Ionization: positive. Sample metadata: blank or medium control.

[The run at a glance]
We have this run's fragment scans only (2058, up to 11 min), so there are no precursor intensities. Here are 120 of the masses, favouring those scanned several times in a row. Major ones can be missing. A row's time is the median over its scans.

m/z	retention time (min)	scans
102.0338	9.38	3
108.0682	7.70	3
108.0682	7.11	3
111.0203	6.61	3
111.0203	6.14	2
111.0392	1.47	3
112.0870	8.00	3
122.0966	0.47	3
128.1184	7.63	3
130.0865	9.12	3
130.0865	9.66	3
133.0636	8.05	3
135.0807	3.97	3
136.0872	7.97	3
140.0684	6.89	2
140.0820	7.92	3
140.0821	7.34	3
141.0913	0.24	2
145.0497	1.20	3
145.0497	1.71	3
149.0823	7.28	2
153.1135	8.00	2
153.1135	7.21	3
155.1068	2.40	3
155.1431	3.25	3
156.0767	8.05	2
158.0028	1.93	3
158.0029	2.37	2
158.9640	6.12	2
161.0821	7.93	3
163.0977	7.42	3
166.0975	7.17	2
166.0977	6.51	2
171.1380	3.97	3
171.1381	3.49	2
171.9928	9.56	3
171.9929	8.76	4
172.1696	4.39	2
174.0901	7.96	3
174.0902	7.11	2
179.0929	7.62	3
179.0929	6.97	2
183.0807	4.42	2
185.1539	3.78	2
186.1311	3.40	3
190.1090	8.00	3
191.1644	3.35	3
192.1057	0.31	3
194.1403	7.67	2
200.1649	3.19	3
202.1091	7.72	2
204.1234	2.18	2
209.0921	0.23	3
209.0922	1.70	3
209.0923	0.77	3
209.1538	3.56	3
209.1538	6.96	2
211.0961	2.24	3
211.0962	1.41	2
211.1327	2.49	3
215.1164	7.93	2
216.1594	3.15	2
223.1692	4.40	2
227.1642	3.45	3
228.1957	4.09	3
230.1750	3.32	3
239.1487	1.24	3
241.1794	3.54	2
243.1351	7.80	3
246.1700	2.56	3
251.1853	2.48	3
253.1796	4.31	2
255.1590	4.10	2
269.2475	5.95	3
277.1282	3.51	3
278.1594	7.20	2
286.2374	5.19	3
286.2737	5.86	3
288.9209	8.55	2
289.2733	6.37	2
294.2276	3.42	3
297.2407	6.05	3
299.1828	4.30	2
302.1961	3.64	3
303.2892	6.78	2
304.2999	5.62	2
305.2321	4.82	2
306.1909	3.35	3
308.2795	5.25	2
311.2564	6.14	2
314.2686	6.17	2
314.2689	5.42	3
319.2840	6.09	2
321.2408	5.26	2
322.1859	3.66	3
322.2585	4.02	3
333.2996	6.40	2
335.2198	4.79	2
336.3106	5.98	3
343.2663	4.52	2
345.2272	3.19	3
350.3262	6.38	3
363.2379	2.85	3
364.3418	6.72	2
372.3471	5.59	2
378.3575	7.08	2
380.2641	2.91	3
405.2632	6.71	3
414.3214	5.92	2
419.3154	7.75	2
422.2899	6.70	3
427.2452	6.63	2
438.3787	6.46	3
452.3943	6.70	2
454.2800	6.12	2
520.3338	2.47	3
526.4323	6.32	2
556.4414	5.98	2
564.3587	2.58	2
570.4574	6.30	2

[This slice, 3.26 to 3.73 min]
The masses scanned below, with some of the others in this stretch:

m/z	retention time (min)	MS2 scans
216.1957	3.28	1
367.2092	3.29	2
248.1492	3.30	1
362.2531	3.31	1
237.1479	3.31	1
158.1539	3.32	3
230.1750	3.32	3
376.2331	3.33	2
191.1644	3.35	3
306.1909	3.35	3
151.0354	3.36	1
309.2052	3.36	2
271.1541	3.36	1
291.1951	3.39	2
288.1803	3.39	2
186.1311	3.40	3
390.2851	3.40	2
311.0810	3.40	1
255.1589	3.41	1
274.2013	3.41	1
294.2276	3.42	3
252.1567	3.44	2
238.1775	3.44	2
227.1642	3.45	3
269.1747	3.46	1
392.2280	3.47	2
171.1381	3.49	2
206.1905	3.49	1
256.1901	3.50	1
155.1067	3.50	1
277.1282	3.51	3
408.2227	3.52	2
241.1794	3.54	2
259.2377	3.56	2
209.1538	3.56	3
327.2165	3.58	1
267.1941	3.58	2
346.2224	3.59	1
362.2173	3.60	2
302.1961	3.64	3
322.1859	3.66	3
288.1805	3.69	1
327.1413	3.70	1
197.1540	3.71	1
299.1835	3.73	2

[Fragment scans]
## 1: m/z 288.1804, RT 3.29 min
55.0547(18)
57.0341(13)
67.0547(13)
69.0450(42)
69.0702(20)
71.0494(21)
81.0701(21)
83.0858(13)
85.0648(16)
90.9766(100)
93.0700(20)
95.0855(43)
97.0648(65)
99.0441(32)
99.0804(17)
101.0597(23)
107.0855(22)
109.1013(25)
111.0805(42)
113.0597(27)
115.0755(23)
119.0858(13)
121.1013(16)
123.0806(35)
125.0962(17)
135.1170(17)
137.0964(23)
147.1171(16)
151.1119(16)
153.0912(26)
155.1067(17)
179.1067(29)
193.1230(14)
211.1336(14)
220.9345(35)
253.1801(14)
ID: Tentative composition C14H26NO5+.
Fragment ions:
55.0547 C4H7+
57.0341 C3H5O+
67.0547 C5H7+
69.0702 C5H9+
71.0494 C4H7O+
81.0701 C6H9+
83.0858 C6H11+
85.0648 C5H9O+
93.0700 C7H9+
95.0855 C7H11+
97.0648 C6H9O+
99.0441 C5H7O2+
99.0804 C6H11O+
101.0597 C5H9O2+
107.0855 C8H11+
109.1013 C8H13+
111.0805 C7H11O+
113.0597 C6H9O2+
115.0755 C6H11O2+
119.0858 C9H11+
121.1013 C9H13+
125.0962 C8H13O+
135.1170 C10H15+
137.0964 C9H13O+
147.1171 C11H15+
151.1119 C10H15O+
153.0912 C9H13O2+
155.1067 C9H15O2+
179.1067 C11H15O2+
193.1230 C12H17O2+
211.1336 C12H19O3+ (C2H7NO2 lost)

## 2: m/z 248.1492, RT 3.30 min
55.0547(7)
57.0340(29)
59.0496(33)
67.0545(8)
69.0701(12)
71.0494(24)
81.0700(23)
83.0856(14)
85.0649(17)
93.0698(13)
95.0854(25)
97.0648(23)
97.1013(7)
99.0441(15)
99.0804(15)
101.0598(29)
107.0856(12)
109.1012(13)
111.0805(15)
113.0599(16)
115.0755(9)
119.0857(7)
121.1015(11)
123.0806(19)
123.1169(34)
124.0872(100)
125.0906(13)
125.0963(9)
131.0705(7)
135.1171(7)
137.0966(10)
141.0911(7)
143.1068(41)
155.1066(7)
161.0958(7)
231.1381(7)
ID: Tentative composition C11H22NO5+.
Fragment ions:
55.0547 C4H7+
57.0340 C3H5O+
59.0496 C3H7O+
67.0545 C5H7+
69.0701 C5H9+
71.0494 C4H7O+
81.0700 C6H9+
83.0856 C6H11+
85.0649 C5H9O+
93.0698 C7H9+
95.0854 C7H11+
97.0648 C6H9O+
97.1013 C7H13+
99.0441 C5H7O2+
99.0804 C6H11O+
101.0598 C5H9O2+
107.0856 C8H11+
109.1012 C8H13+
111.0805 C7H11O+
113.0599 C6H9O2+
115.0755 C6H11O2+
119.0857 C9H11+
121.1015 C9H13+
123.1169 C9H15+
125.0963 C8H13O+
131.0705 C6H11O3+
135.1171 C10H15+
137.0966 C9H13O+
141.0911 C8H13O2+
143.1068 C8H15O2+
155.1066 C9H15O2+ (C2H7NO3 lost)

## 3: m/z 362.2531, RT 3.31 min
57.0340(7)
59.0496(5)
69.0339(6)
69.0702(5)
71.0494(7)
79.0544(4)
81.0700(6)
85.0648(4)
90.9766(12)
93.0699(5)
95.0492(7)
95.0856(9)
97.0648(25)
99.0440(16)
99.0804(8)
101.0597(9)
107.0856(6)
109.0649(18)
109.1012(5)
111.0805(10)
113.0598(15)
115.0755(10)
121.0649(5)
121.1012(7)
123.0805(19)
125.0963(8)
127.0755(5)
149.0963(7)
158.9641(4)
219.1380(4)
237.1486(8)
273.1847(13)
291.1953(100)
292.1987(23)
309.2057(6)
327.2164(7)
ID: [M+NH4]+ of C18H32O6; a weak lead is delta14-9-PhytoF, CCC(O)C=CC(O)C1CC(O)C(CCCCCCCC(=O)O)O1 or something close to it.
Fragment ions:
57.0340 C3H5O+
59.0496 C3H7O+
69.0339 C4H5O+
69.0702 C5H9+
71.0494 C4H7O+
79.0544 C6H7+
81.0700 C6H9+
85.0648 C5H9O+
93.0699 C7H9+
95.0492 C6H7O+
95.0856 C7H11+
97.0648 C6H9O+
99.0440 C5H7O2+
99.0804 C6H11O+
101.0597 C5H9O2+
107.0856 C8H11+
109.0649 C7H9O+
109.1012 C8H13+
111.0805 C7H11O+
113.0598 C6H9O2+
115.0755 C6H11O2+
121.0649 C8H9O+
121.1012 C9H13+
125.0963 C8H13O+
127.0755 C7H11O2+
149.0963 C10H13O+
273.1847 C18H25O2+
291.1953 C18H27O3+
309.2057 C18H29O4+ (2 H2O + NH3 lost)
327.2164 C18H31O5+ (H2O + NH3 lost)

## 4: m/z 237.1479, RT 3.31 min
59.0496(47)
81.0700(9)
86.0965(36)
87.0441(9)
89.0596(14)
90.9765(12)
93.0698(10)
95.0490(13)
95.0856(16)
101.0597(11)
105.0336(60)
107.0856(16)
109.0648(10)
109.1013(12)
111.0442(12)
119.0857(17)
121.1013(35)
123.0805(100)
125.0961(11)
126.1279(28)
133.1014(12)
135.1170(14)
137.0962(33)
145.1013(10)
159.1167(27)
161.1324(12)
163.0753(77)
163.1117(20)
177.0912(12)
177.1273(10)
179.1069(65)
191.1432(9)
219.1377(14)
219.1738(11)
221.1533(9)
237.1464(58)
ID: Mass differences fit H2O to 219.1377. By mass alone: 163.1117 C11H15O+, 161.1324 C12H17+, 159.1167 C12H15+, 145.1013 C11H13+, 137.0962 C9H13O+, 135.1170 C10H15+, 133.1014 C10H13+, 126.1279 C8H16N+, 125.0961 C8H13O+, 121.1013 C9H13+, 119.0857 C9H11+, 111.0442 C6H7O2+, 109.1013 C8H13+, 109.0648 C7H9O+, 107.0856 C8H11+, 101.0597 C5H9O2+, 95.0856 C7H11+, 95.0490 C6H7O+, 93.0698 C7H9+, 89.0596 C4H9O2+, 87.0441 C4H7O2+, 86.0965 C5H12N+, 81.0700 C6H9+, 59.0496 C3H7O+. Possible markers: 86.0965 (leucine or isoleucine immonium). Formula: undetermined. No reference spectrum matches.

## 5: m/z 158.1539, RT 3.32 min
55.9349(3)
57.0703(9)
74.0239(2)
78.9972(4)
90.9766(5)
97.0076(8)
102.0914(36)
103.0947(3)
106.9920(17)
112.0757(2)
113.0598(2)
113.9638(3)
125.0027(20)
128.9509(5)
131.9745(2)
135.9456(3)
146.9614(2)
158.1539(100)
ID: The ion is C9H20NO+.

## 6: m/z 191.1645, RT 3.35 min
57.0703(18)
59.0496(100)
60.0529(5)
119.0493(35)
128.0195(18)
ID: Likely formula C10H22O3 ([M+H]+, ion C10H23O3+). Class: Organooxygen compounds. This scan alone may not settle the call.
Candidates for C10H22O3 [M+H]+, with the chance of each:
1-(1-butoxypropan-2-yloxy)propan-2-ol, CCCCOCC(C)OCC(C)O: 0.22
2-(2-butoxypropoxy)propan-1-ol, CCCCOC(C)COC(C)CO: 0.04
3-(3-butoxypropoxy)propan-1-ol, CCCCOCCCOCCCO (in silico): 0.03
something else: 0.71
Fragment ions:
57.0703 C4H9+
59.0496 C3H7O+

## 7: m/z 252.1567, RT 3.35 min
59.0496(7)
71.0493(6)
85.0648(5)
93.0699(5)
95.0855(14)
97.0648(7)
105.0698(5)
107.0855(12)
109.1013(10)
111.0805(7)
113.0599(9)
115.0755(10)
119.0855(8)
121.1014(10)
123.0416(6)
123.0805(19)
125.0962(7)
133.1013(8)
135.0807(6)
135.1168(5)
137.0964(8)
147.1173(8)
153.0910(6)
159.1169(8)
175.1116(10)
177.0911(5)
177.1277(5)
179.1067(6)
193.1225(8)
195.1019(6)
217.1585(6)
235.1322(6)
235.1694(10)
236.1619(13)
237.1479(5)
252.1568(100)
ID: Tentative composition C12H23NNaO3+. This ion alone may not settle the call.
Fragment ions:
59.0496 C3H7O+
71.0493 C4H7O+
85.0648 C5H9O+
93.0699 C7H9+
95.0855 C7H11+
97.0648 C6H9O+
105.0698 C8H9+
107.0855 C8H11+
109.1013 C8H13+
111.0805 C7H11O+
113.0599 C6H9O2+
115.0755 C6H11O2+
119.0855 C9H11+
121.1014 C9H13+
123.0416 C5H8NaO2+
125.0962 C8H13O+
133.1013 C10H13+
135.0807 C9H11O+
135.1168 C10H15+
137.0964 C9H13O+
147.1173 C11H15+
153.0910 C9H13O2+
159.1169 C12H15+
175.1116 C12H15O+
177.1277 C12H17O+
179.1067 C11H15O2+
193.1225 C12H17O2+
252.1568 precursor

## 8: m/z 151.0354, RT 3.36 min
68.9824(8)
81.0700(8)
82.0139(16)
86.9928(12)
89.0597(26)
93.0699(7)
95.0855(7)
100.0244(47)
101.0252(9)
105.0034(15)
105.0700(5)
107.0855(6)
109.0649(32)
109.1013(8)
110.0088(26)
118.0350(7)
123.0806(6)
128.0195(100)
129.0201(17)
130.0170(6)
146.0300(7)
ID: Probably not a sample metabolite as such: magnesium adduct ion, MgC5H7N2O2+.

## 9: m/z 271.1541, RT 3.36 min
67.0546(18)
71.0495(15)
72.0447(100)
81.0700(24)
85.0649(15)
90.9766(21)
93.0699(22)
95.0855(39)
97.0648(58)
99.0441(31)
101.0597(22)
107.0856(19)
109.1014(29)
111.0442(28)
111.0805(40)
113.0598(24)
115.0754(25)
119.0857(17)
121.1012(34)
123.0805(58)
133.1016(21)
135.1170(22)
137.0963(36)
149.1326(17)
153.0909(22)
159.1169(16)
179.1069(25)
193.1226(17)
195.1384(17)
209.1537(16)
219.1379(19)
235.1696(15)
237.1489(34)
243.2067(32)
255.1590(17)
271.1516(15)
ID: Tentative composition C14H23O5+.
Fragment ions:
67.0546 C5H7+
71.0495 C4H7O+
81.0700 C6H9+
85.0649 C5H9O+
93.0699 C7H9+
95.0855 C7H11+
97.0648 C6H9O+
99.0441 C5H7O2+
101.0597 C5H9O2+
107.0856 C8H11+
109.1014 C8H13+
111.0442 C6H7O2+
111.0805 C7H11O+
113.0598 C6H9O2+
115.0754 C6H11O2+
119.0857 C9H11+
121.1012 C9H13+
133.1016 C10H13+
135.1170 C10H15+
137.0963 C9H13O+
149.1326 C11H17+
153.0909 C9H13O2+
159.1169 C12H15+
179.1069 C11H15O2+ (C3H8O3 lost)
193.1226 C12H17O2+ (C2H6O3 lost)
195.1384 C12H19O2+ (C2H4O3 lost)
209.1537 C13H21O2+ (CH2O3 lost)
271.1516 precursor

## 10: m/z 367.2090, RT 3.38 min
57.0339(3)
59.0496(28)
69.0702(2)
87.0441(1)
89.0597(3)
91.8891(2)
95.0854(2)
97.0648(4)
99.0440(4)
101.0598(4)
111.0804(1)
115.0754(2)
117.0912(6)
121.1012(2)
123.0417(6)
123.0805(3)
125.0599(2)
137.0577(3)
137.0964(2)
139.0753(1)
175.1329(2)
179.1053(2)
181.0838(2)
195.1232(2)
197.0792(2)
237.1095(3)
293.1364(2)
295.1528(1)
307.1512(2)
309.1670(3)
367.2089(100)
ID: Appears at about the same time as scan 3, and together they fit one molecule, C18H32O6, as [M+NH4]+ there and [M+Na]+ here. That would make the ion C18H32NaO6+.
Fragment ions:
57.0339 C3H5O+
59.0496 C3H7O+
69.0702 C5H9+
87.0441 C4H7O2+
89.0597 C4H9O2+
95.0854 C7H11+
97.0648 C6H9O+
99.0440 C5H7O2+
101.0598 C5H9O2+
111.0804 C7H11O+
115.0754 C6H11O2+
117.0912 C6H13O2+
121.1012 C9H13+
123.0417 C5H8NaO2+
125.0599 C7H9O2+
137.0577 C6H10NaO2+
137.0964 C9H13O+
139.0753 C8H11O2+
175.1329 C9H19O3+
179.1053 C9H16NaO2+
181.0838 C8H14NaO3+
195.1232 C8H19O5+
197.0792 C8H14NaO4+
237.1095 C11H18NaO4+
293.1364 C14H22NaO5+ (C4H10O lost)
295.1528 C14H24NaO5+ (C4H8O lost)
307.1512 C15H24NaO5+ (C3H8O lost)
309.1670 C15H26NaO5+ (C3H6O lost)
367.2089 precursor

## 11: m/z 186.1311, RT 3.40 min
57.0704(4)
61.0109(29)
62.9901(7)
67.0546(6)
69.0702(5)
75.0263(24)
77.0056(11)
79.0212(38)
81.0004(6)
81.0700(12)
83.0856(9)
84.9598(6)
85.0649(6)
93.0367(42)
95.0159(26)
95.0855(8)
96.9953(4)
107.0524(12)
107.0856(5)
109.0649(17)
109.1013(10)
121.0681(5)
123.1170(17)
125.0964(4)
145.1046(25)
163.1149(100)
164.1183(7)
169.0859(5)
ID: By mass alone: 123.1170 C9H15+, 109.1013 C8H13+, 95.0855 C7H11+, 83.0856 C6H11+, 81.0700 C6H9+, 67.0546 C5H7+. Formula: undetermined. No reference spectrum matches.

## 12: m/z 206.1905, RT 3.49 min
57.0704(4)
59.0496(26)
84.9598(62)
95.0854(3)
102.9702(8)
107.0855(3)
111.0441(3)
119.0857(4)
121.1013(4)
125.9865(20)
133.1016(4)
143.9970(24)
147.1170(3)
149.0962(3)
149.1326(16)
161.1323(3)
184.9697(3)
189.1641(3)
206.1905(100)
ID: By mass alone: 149.1326 C11H17+, 133.1016 C10H13+, 121.1013 C9H13+, 119.0857 C9H11+, 57.0704 C4H9+. Formula: undetermined. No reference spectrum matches.

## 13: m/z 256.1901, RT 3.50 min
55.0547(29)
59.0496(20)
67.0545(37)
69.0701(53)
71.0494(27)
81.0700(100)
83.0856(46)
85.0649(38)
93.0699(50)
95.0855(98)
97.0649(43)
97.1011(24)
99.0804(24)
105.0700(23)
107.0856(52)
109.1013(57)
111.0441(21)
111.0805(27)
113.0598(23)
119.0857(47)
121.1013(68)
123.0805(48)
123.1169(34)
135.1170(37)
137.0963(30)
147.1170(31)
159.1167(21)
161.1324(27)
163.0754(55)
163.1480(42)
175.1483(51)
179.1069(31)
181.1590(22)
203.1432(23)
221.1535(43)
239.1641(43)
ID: Formula only (level 4): ion C14H26NO3+; adduct uncertain.
Fragment ions:
55.0547 C4H7+
59.0496 C3H7O+
67.0545 C5H7+
69.0701 C5H9+
71.0494 C4H7O+
81.0700 C6H9+
83.0856 C6H11+
85.0649 C5H9O+
93.0699 C7H9+
95.0855 C7H11+
97.0649 C6H9O+
97.1011 C7H13+
99.0804 C6H11O+
105.0700 C8H9+
107.0856 C8H11+
109.1013 C8H13+
111.0441 C6H7O2+
111.0805 C7H11O+
113.0598 C6H9O2+
119.0857 C9H11+
121.1013 C9H13+
123.1169 C9H15+
135.1170 C10H15+
137.0963 C9H13O+
147.1170 C11H15+
159.1167 C12H15+
161.1324 C12H17+
163.1480 C12H19+ (C2H7NO3 lost)
175.1483 C13H19+
179.1069 C11H15O2+
181.1590 C12H21O+ (C2H5NO2 lost)
203.1432 C14H19O+ (2 H2O + NH3 lost)
221.1535 C14H21O2+ (H2O + NH3 lost)
239.1641 C14H23O3+ (NH3 lost)

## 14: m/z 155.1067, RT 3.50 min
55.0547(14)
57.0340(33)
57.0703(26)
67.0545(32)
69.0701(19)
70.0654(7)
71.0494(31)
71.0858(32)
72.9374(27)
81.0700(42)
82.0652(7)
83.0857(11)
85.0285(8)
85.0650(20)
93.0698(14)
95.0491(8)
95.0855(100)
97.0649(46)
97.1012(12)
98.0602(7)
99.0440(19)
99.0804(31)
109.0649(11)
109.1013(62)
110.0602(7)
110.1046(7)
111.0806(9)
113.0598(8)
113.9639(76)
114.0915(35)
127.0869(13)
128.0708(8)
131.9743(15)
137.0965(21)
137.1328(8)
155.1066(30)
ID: Likely formula C9H14O2 ([M+H]+, ion C9H15O2+).
Fragment ions:
55.0547 C4H7+
57.0340 C3H5O+ (C6H10O lost)
57.0703 C4H9+ (C5H6O2 lost)
67.0545 C5H7+ (C4H8O2 lost)
69.0701 C5H9+ (C4H6O2 lost)
71.0494 C4H7O+ (C5H8O lost)
71.0858 C5H11+ (C4H4O2 lost)
81.0700 C6H9+ (C3H6O2 lost)
83.0857 C6H11+ (C3H4O2 lost)
85.0285 C4H5O2+ (C5H10 lost)
85.0650 C5H9O+ (C4H6O lost)
93.0698 C7H9+ (C2H6O2 lost)
95.0491 C6H7O+ (C3H8O lost)
95.0855 C7H11+ (C2H4O2 lost)
97.0649 C6H9O+ (C3H6O lost)
97.1012 C7H13+ (C2H2O2 lost)
99.0440 C5H7O2+ (C4H8 lost)
99.0804 C6H11O+ (C3H4O lost)
109.0649 C7H9O+ (C2H6O lost)
109.1013 C8H13+ (CH2O2 lost)
111.0806 C7H11O+ (C2H4O lost)
113.0598 C6H9O2+ (C3H6 lost)
137.0965 C9H13O+ (H2O lost)
155.1066 precursor

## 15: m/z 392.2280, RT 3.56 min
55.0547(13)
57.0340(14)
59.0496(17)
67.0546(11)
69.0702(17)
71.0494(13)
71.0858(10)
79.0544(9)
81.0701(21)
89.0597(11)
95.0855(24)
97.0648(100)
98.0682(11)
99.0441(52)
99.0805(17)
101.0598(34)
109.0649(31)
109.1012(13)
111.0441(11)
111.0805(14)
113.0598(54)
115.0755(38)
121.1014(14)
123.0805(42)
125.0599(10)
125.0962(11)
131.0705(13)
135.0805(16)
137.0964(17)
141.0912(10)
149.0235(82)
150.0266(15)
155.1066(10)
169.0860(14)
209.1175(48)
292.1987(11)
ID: Tentative composition C18H34NO8+.
Fragment ions:
55.0547 C4H7+
57.0340 C3H5O+
59.0496 C3H7O+
67.0546 C5H7+
69.0702 C5H9+
71.0494 C4H7O+
71.0858 C5H11+
79.0544 C6H7+
81.0701 C6H9+
89.0597 C4H9O2+
95.0855 C7H11+
97.0648 C6H9O+
99.0441 C5H7O2+
99.0805 C6H11O+
101.0598 C5H9O2+
109.0649 C7H9O+
109.1012 C8H13+
111.0441 C6H7O2+
111.0805 C7H11O+
113.0598 C6H9O2+
115.0755 C6H11O2+
121.1014 C9H13+
125.0599 C7H9O2+
125.0962 C8H13O+
131.0705 C6H11O3+
135.0805 C9H11O+
137.0964 C9H13O+
141.0912 C8H13O2+
149.0235 C8H5O3+
155.1066 C9H15O2+
169.0860 C9H13O3+
209.1175 C12H17O3+

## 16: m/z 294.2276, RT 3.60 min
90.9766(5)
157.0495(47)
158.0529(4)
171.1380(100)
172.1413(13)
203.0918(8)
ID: Likely formula C14H28O5 ([M+NH4]+, ion C14H32NO5+). Some main peaks are unassigned, so the spectrum may be mixed.

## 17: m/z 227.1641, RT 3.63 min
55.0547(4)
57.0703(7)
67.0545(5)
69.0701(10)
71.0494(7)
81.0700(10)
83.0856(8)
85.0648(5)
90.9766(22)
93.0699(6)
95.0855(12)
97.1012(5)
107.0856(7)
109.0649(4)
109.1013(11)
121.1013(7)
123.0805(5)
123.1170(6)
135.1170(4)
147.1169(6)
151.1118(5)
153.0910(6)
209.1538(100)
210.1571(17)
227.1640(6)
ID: The ion is C13H23O3+.
Fragment ions:
55.0547 C4H7+
57.0703 C4H9+
67.0545 C5H7+
69.0701 C5H9+
71.0494 C4H7O+
81.0700 C6H9+
83.0856 C6H11+
85.0648 C5H9O+
93.0699 C7H9+
95.0855 C7H11+
97.1012 C7H13+
107.0856 C8H11+
109.0649 C7H9O+
109.1013 C8H13+
121.1013 C9H13+
123.1170 C9H15+
135.1170 C10H15+ (C3H8O3 lost)
147.1169 C11H15+
151.1118 C10H15O+ (C3H8O2 lost)
153.0910 C9H13O2+ (C4H10O lost)
209.1538 C13H21O2+ (H2O lost)
227.1640 precursor

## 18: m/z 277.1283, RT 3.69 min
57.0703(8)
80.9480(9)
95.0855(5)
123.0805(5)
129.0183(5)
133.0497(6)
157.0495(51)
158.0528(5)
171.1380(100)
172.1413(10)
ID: Likely Triethyl citrate, CCOC(=O)CC(O)(CC(=O)OCC)C(=O)OCC (C12H20O7, [M+H]+).
Candidates for C12H20O7 [M+H]+, with the chance of each:
Triethyl citrate, CCOC(=O)CC(O)(CC(=O)OCC)C(=O)OCC: 0.70
CCOC(=O)C1OC(C)(OCC)OC1C(=O)OCC: 0.05
2,5-diethoxy-3-ethoxycarbonyl-5-oxopentanoic acid, CCOC(=O)CC(C(=O)OCC)C(OCC)C(=O)O: 0.03
triethyl 1-hydroxypropane-1,2,3-tricarboxylate, CCOC(=O)CC(C(=O)OCC)C(O)C(=O)OCC: 0.03
something else: 0.19
Fragment ions:
57.0703 C4H9+
95.0855 C7H11+
129.0183 C5H5O4+
133.0497 C5H9O4+
157.0495 C7H9O4+
171.1380 C10H19O2+

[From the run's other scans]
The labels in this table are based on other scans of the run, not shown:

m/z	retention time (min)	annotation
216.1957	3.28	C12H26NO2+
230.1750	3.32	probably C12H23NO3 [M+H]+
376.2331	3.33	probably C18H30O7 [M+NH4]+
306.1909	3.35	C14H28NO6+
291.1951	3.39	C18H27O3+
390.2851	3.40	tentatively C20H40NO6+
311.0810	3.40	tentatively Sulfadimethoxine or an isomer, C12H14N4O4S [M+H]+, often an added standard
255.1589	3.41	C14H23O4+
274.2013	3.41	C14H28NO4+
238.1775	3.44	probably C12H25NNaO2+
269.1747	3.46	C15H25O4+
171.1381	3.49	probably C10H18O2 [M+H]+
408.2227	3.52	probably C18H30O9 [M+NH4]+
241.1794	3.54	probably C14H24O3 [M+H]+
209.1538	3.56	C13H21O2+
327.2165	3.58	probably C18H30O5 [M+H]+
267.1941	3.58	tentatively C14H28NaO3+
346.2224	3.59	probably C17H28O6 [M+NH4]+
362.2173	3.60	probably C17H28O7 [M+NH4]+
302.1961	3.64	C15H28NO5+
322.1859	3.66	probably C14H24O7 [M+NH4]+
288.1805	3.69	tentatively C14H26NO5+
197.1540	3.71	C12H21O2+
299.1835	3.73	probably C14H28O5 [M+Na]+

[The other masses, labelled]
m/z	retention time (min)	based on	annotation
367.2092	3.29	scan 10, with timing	probably [M+Na]+ of the molecule that gives 362.2531 (tentatively delta14-9-PhytoF or an isomer)
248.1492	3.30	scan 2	tentatively C11H22NO5+
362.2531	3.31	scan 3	tentatively delta14-9-PhytoF or an isomer, C18H32O6 [M+NH4]+
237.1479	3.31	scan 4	unlabelled
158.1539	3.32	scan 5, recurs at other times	probably C9H20NO+ (perhaps background, or a peak's tail)
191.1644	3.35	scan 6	probably C10H22O3 [M+H]+
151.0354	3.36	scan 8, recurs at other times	probably a magnesium adduct ion (perhaps background, or a peak's tail)
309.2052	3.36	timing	probably [M+H-2H2O]+ of the molecule that gives 362.2531 (tentatively delta14-9-PhytoF or an isomer)
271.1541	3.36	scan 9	tentatively C14H23O5+
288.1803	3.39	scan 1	tentatively C14H26NO5+
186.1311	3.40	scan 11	unlabelled
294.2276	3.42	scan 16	probably C14H28O5 [M+NH4]+ (the spectrum may be mixed)
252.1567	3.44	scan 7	tentatively C12H23NNaO3+
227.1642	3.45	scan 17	C13H23O3+
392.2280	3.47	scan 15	tentatively C18H34NO8+
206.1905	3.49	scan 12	unlabelled
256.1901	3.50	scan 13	C14H26NO3+
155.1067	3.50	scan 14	probably C9H14O2 [M+H]+
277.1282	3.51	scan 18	likely Triethyl citrate, C12H20O7 [M+H]+, usually a lab contaminant
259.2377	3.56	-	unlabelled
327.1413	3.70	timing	probably [M+Na]+ of the molecule that gives 322.1859 (C14H24O7)

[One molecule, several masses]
- At 3.31 min, 3 masses probably come from one molecule, tentatively delta14-9-PhytoF or an isomer (C18H32O6): 362.2531 [M+NH4]+, 367.2092 [M+Na]+ and 309.2052 [M+H-2H2O]+.
- At 3.66 min, 2 masses probably come from one molecule, C14H24O7: 322.1859 [M+NH4]+ and 327.1413 [M+Na]+.